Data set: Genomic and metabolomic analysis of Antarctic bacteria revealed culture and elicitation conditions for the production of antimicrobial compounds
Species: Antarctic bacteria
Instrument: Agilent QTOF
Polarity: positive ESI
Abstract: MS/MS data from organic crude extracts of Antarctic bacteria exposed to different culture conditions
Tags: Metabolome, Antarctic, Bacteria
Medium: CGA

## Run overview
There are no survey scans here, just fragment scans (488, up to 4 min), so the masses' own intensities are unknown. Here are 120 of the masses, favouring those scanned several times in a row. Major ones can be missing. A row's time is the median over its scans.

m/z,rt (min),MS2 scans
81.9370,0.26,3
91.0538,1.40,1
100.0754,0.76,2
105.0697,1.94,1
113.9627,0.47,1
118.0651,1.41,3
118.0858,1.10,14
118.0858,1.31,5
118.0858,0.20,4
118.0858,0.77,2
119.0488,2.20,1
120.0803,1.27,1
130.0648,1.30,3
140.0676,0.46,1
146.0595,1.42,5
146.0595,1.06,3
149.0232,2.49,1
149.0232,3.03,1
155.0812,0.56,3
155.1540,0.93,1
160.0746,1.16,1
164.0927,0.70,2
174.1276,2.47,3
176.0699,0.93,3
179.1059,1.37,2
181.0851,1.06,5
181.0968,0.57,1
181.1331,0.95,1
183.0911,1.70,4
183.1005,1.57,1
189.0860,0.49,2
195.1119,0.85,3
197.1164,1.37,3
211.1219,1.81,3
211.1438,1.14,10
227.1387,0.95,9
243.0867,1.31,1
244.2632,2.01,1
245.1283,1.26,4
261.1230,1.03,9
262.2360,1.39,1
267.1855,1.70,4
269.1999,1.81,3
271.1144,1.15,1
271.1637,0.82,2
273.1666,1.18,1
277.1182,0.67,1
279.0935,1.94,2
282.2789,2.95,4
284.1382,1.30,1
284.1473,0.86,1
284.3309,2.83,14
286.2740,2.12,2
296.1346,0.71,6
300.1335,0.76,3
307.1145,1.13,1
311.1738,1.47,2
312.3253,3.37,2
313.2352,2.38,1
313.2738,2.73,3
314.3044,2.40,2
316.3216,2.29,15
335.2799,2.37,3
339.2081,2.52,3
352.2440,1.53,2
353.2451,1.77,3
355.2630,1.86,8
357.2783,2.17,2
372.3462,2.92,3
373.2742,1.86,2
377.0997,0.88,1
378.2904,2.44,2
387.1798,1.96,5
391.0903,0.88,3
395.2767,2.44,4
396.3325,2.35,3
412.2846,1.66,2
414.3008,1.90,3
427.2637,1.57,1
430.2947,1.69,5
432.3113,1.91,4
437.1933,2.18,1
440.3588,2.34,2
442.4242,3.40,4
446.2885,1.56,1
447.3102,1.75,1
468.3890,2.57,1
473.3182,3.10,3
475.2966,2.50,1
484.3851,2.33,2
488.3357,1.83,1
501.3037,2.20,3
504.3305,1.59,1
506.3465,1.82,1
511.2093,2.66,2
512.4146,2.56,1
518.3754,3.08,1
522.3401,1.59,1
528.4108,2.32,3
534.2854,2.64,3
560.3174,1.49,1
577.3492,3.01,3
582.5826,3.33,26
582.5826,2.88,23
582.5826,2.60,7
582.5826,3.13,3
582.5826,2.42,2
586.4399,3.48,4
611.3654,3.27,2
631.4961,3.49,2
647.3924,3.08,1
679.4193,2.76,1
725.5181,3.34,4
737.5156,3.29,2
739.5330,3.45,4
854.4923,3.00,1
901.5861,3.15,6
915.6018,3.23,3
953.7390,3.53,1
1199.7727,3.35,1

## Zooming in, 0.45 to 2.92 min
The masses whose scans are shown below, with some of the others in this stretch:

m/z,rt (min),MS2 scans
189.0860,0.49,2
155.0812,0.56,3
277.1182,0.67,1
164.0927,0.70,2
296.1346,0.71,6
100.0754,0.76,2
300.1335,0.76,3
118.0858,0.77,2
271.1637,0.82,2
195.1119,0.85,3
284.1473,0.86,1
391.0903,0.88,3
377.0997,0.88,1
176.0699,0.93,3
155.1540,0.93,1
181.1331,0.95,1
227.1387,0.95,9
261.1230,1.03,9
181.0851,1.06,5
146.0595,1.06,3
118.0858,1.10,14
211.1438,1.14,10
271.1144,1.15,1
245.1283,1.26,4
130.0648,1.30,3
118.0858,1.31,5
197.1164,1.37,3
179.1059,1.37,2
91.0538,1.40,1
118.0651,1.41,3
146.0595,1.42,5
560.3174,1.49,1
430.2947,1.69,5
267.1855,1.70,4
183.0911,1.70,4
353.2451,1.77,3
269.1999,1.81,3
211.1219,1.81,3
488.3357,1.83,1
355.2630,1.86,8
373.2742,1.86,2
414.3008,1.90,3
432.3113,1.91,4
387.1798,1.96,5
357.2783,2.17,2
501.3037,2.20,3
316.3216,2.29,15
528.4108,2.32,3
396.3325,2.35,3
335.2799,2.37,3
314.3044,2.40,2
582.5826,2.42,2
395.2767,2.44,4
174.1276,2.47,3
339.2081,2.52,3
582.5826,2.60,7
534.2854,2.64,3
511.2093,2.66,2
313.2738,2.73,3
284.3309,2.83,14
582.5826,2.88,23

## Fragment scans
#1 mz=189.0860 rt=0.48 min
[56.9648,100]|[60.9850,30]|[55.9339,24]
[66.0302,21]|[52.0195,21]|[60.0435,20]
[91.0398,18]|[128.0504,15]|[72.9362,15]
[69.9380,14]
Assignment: Neutral losses: C5H7NO3 to 60.0435. By mass alone: 60.0435 C2H6NO+.

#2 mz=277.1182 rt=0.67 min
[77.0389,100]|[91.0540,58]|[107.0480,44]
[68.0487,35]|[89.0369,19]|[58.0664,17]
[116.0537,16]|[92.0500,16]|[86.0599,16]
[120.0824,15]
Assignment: Tentatively cyclo(3-Hydroxy-Pro-Tyr), O=C1NC(Cc2ccc(O)cc2)C(=O)N2CC(O)CC12 or a related isomer (C14H16N2O4, [M+H]+). Likely class: Carboxylic acids and derivatives.
Annotated peaks: 58.0664 C3H8N+; 68.0487 C4H6N+; 77.0389 C6H5+; 86.0599 C4H8NO+; 89.0369 C7H5+; 91.0540 C7H7+; 92.0500 C6H6N+; 107.0480 C7H7O+

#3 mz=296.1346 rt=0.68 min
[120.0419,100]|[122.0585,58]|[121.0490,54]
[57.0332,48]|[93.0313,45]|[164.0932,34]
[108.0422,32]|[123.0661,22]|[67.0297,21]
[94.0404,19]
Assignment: [M+H]+ of C12H17N5O4, probably N6,N6-Dimethyladenosine, CN(C)c1ncnc2c1ncn2C1OC(CO)C(O)C1O. This scan alone may not settle the call.
Chance of each structure for C12H17N5O4 [M+H]+: N6,N6-Dimethyladenosine, CN(C)c1ncnc2c1ncn2C1OC(CO)C(O)C1O: 0.73; CN(C)c1ncnc2c1cnn2C1OC(CO)C(O)C1O: 0.04; none of these: 0.23
Annotated peaks: 57.0332 C3H5O+; 67.0297 C3H3N2+; 94.0404 C4H4N3+; 164.0932 C7H10N5+

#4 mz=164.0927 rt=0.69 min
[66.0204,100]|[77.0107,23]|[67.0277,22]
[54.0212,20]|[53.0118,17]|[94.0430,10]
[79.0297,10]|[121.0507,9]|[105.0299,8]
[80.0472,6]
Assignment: [M+H]+ of C7H9N5, probably 6-dimethylaminopurine, CN(C)c1ncnc2nc[nH]c12.
Chance of each structure for C7H9N5 [M+H]+: 6-dimethylaminopurine, CN(C)c1ncnc2nc[nH]c12: 0.84; none of these: 0.16
Annotated peaks: 53.0118 C2HN2+; 67.0277 C3H3N2+ (C4H7N3 lost); 79.0297 C4H3N2+ (C3H7N3 lost); 121.0507 C5H5N4+ (C2H5N lost)

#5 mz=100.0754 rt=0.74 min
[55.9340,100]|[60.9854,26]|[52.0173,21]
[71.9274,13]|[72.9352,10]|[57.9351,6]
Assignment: Tentative composition C5H10NO+. Some main peaks are unassigned, so the spectrum may be mixed.

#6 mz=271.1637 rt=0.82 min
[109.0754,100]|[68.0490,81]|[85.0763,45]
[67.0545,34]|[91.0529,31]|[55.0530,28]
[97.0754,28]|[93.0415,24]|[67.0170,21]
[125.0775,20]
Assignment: By mass alone: 85.0763 C4H9N2+, 67.0545 C5H7+, 55.0530 C4H7+. Tentative formulas, best first: C13H23N2O4+ 0.45.

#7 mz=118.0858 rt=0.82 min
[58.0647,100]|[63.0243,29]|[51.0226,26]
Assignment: Ion formula C5H12NO2+; adduct and structure open. This scan alone may not settle the call.
Annotated peaks: 51.0226 C4H3+; 58.0647 C3H8N+ (C2H4O2 lost)

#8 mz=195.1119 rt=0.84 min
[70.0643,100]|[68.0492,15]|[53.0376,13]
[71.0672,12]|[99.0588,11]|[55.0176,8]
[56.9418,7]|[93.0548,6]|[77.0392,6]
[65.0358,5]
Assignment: [M+H]+ of C10H14N2O2; probably O=C1C2CCCN2C(=O)C2CCCN12 or a near isomer.
Annotated peaks: 53.0376 C4H5+; 55.0176 C3H3O+; 68.0492 C4H6N+; 70.0643 C4H8N+; 77.0392 C6H5+

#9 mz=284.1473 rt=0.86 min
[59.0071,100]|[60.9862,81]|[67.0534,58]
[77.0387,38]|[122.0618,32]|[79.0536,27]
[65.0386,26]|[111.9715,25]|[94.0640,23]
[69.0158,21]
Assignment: By mass alone: 77.0387 C6H5+, 65.0386 C5H5+.

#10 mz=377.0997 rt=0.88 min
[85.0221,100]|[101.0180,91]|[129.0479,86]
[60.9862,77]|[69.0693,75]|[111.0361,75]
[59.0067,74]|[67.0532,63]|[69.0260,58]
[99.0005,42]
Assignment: By mass alone: 69.0693 C5H9+.

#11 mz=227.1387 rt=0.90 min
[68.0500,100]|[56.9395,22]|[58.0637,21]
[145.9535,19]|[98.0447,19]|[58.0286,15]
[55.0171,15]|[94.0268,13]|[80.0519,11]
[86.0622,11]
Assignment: Tentatively cyclo(L-Leu-L-4-Hyp), CC(C)CC1NC(=O)C2CC(O)CN2C1=O or a related isomer (C11H18N2O3, [M+H]+). Likely class: Carboxylic acids and derivatives. This scan alone may not settle the call.
Chance of each structure for C11H18N2O3 [M+H]+: cyclo(L-Leu-L-4-Hyp), CC(C)CC1NC(=O)C2CC(O)CN2C1=O: 0.21; CC(C)CC1NC(=O)C2C(O)CCN2C1=O: 0.05; CCC(C)C1NC(=O)C2CC(O)CN2C1=O: 0.04; CCC(C)C1NC(=O)C2C(O)CCN2C1=O: 0.04; none of these: 0.66
Annotated peaks: 55.0171 C3H3O+; 58.0286 C2H4NO+; 58.0637 C3H8N+; 68.0500 C4H6N+; 94.0268 C5H4NO+

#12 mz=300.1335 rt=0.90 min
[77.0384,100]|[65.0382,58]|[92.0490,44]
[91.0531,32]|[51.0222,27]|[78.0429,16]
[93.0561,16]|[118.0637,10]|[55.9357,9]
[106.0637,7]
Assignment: Likely formula C16H17N3O3 ([M+H]+, ion C16H18N3O3+).
Annotated peaks: 51.0222 C4H3+; 65.0382 C5H5+; 77.0384 C6H5+; 91.0531 C7H7+; 92.0490 C6H6N+; 106.0637 C7H8N+; 118.0637 C8H8N+

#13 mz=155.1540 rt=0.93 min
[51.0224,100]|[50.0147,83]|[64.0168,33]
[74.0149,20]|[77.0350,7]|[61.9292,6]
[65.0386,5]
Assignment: Likely formula C9H18N2 ([M+H]+, ion C9H19N2+). This scan alone may not settle the call.
Annotated peaks: 51.0224 C4H3+; 65.0386 C5H5+

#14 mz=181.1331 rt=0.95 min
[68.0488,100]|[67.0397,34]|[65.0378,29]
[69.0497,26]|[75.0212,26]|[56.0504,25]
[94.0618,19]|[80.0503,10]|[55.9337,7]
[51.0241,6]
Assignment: Likely formula C10H16N2O ([M+H]+, ion C10H17N2O+).
Annotated peaks: 51.0241 C4H3+; 56.0504 C3H6N+; 65.0378 C5H5+; 68.0488 C4H6N+; 80.0503 C5H6N+

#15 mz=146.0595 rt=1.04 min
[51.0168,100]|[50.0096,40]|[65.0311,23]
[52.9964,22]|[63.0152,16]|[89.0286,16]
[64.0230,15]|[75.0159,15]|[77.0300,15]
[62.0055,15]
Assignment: Ion formula C9H8NO+; adduct and structure open. Some main peaks are unassigned, so the spectrum may be mixed.

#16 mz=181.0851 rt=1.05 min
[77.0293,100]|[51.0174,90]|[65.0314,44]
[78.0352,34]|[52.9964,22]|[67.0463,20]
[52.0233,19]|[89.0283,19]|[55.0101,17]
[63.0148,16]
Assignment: Tentative composition C10H13O3+. Some main peaks are unassigned, so the spectrum may be mixed.

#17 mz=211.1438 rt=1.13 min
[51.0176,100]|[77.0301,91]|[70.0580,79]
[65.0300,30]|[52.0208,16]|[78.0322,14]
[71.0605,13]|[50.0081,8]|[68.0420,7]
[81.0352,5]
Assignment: Tentative composition C11H19N2O2+. This scan alone may not settle the call. Some main peaks are unassigned, so the spectrum may be mixed.

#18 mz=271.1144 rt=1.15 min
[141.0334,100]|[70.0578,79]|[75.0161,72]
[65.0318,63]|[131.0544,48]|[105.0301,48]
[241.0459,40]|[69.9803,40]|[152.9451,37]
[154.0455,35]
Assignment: Tentative composition C10H11N10+. This ion alone may not settle the call. Some main peaks are unassigned, so the spectrum may be mixed.

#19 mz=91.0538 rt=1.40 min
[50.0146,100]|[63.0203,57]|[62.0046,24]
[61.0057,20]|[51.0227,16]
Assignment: Tentative composition C7H7+. This scan alone may not settle the call.
Annotated peaks: 51.0227 C4H3+ (C3H4 lost)

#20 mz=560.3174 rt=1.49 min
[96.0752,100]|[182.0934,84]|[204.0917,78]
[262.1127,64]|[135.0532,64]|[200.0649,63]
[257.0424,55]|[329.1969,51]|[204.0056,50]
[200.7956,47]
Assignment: No confident match or formula.

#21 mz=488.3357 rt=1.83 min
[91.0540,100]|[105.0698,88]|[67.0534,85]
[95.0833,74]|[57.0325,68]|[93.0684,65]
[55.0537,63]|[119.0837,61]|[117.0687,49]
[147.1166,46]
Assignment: Tentative composition C29H46NO5+.
Annotated peaks: 55.0537 C4H7+; 57.0325 C3H5O+; 67.0534 C5H7+; 91.0540 C7H7+; 93.0684 C7H9+; 105.0698 C8H9+; 117.0687 C9H9+; 119.0837 C9H11+; 147.1166 C11H15+

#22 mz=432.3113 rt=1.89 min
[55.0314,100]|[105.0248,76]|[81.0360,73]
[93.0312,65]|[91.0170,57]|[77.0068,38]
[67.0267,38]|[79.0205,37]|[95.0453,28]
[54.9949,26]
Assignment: Tentative composition C26H42NO4+. This scan alone may not settle the call. Some main peaks are unassigned, so the spectrum may be mixed.

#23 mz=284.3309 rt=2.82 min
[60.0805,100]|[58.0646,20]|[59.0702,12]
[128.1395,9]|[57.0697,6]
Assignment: Tentatively cetrimonium, CCCCCCCCCCCCCCCC[N+](C)(C)C or a related isomer (C19H42N, [M]+). Likely class: Organonitrogen compounds.
Annotated peaks: 57.0697 C4H9+; 58.0646 C3H8N+; 60.0805 C3H10N+

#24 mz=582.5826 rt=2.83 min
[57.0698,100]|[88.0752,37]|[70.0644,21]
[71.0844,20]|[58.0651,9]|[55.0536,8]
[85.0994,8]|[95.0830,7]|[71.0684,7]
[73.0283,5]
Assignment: Tentative formulas, best first: C37H76NO3+ 0.56. If right, neutral C37H75NO3, [M+H]+. Under C37H76NO3+: assigned ions: 88.0752 C4H10NO+, 85.0994 C6H13+, 73.0283 C3H5O2+, 71.0844 C5H11+, 70.0644 C4H8N+, 58.0651 C3H8N+, 57.0698 C4H9+, 55.0536 C4H7+.

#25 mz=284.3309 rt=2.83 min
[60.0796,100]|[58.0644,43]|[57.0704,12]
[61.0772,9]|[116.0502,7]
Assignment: [M]+ of C19H42N; probably cetrimonium, CCCCCCCCCCCCCCCC[N+](C)(C)C or a near isomer. Likely class: Organonitrogen compounds.
Annotated peaks: 57.0704 C4H9+; 58.0644 C3H8N+; 60.0796 C3H10N+

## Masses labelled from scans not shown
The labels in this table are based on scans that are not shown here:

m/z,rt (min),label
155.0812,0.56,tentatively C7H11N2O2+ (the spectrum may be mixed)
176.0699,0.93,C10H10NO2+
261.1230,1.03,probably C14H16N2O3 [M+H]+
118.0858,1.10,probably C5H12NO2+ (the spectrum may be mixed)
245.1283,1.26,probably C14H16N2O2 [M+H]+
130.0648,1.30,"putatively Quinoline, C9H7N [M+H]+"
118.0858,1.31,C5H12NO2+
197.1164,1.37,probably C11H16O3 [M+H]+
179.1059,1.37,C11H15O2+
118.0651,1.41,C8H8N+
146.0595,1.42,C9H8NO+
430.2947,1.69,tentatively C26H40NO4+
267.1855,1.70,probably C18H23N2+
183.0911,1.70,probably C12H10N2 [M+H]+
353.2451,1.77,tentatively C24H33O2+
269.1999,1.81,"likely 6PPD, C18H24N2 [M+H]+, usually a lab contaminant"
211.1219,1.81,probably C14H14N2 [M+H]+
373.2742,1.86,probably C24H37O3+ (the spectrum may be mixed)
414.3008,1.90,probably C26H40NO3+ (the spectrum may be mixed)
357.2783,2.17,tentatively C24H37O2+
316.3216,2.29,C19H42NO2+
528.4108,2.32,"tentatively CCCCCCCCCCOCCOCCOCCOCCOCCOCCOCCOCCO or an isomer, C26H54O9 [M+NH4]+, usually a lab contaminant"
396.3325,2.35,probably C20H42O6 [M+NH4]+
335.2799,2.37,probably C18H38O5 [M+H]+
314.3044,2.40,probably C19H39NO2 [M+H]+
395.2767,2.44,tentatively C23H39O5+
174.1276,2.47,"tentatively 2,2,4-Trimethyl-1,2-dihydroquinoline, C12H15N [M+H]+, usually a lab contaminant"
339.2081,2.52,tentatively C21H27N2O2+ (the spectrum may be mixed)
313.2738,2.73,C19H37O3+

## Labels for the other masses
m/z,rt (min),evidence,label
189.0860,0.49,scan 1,not assigned
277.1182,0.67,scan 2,"tentatively cyclo(3-Hydroxy-Pro-Tyr) or an isomer, C14H16N2O4 [M+H]+"
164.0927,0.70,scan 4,"likely 6-dimethylaminopurine, C7H9N5 [M+H]+"
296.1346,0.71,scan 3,"likely N6,N6-Dimethyladenosine, C12H17N5O4 [M+H]+"
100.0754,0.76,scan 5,tentatively C5H10NO+ (the spectrum may be mixed)
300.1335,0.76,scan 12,probably C16H17N3O3 [M+H]+
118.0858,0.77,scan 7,probably C5H12NO2+
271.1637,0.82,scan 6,not assigned
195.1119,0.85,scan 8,"likely O=C1C2CCCN2C(=O)C2CCCN12 or an isomer, C10H14N2O2 [M+H]+"
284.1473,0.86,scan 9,not assigned
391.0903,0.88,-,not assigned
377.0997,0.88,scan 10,not assigned
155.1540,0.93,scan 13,probably C9H18N2 [M+H]+
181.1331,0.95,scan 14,probably C10H16N2O [M+H]+
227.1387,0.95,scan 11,"tentatively cyclo(L-Leu-L-4-Hyp) or an isomer, C11H18N2O3 [M+H]+"
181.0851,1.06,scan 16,tentatively C10H13O3+ (the spectrum may be mixed)
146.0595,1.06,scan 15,probably C9H8NO+ (the spectrum may be mixed)
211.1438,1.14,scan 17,tentatively C11H19N2O2+ (the spectrum may be mixed)
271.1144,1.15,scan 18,tentatively C10H11N10+ (the spectrum may be mixed)
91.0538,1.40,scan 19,tentatively C7H7+
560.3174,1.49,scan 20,not assigned
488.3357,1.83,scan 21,tentatively C29H46NO5+
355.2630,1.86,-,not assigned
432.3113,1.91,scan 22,tentatively C26H42NO4+ (the spectrum may be mixed)
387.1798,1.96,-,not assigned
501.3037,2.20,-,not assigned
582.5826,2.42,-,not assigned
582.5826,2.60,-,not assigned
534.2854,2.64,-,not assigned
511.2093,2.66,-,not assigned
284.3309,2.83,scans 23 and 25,"likely cetrimonium or an isomer, C19H42N [M]+, usually a lab contaminant"
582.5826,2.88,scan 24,not assigned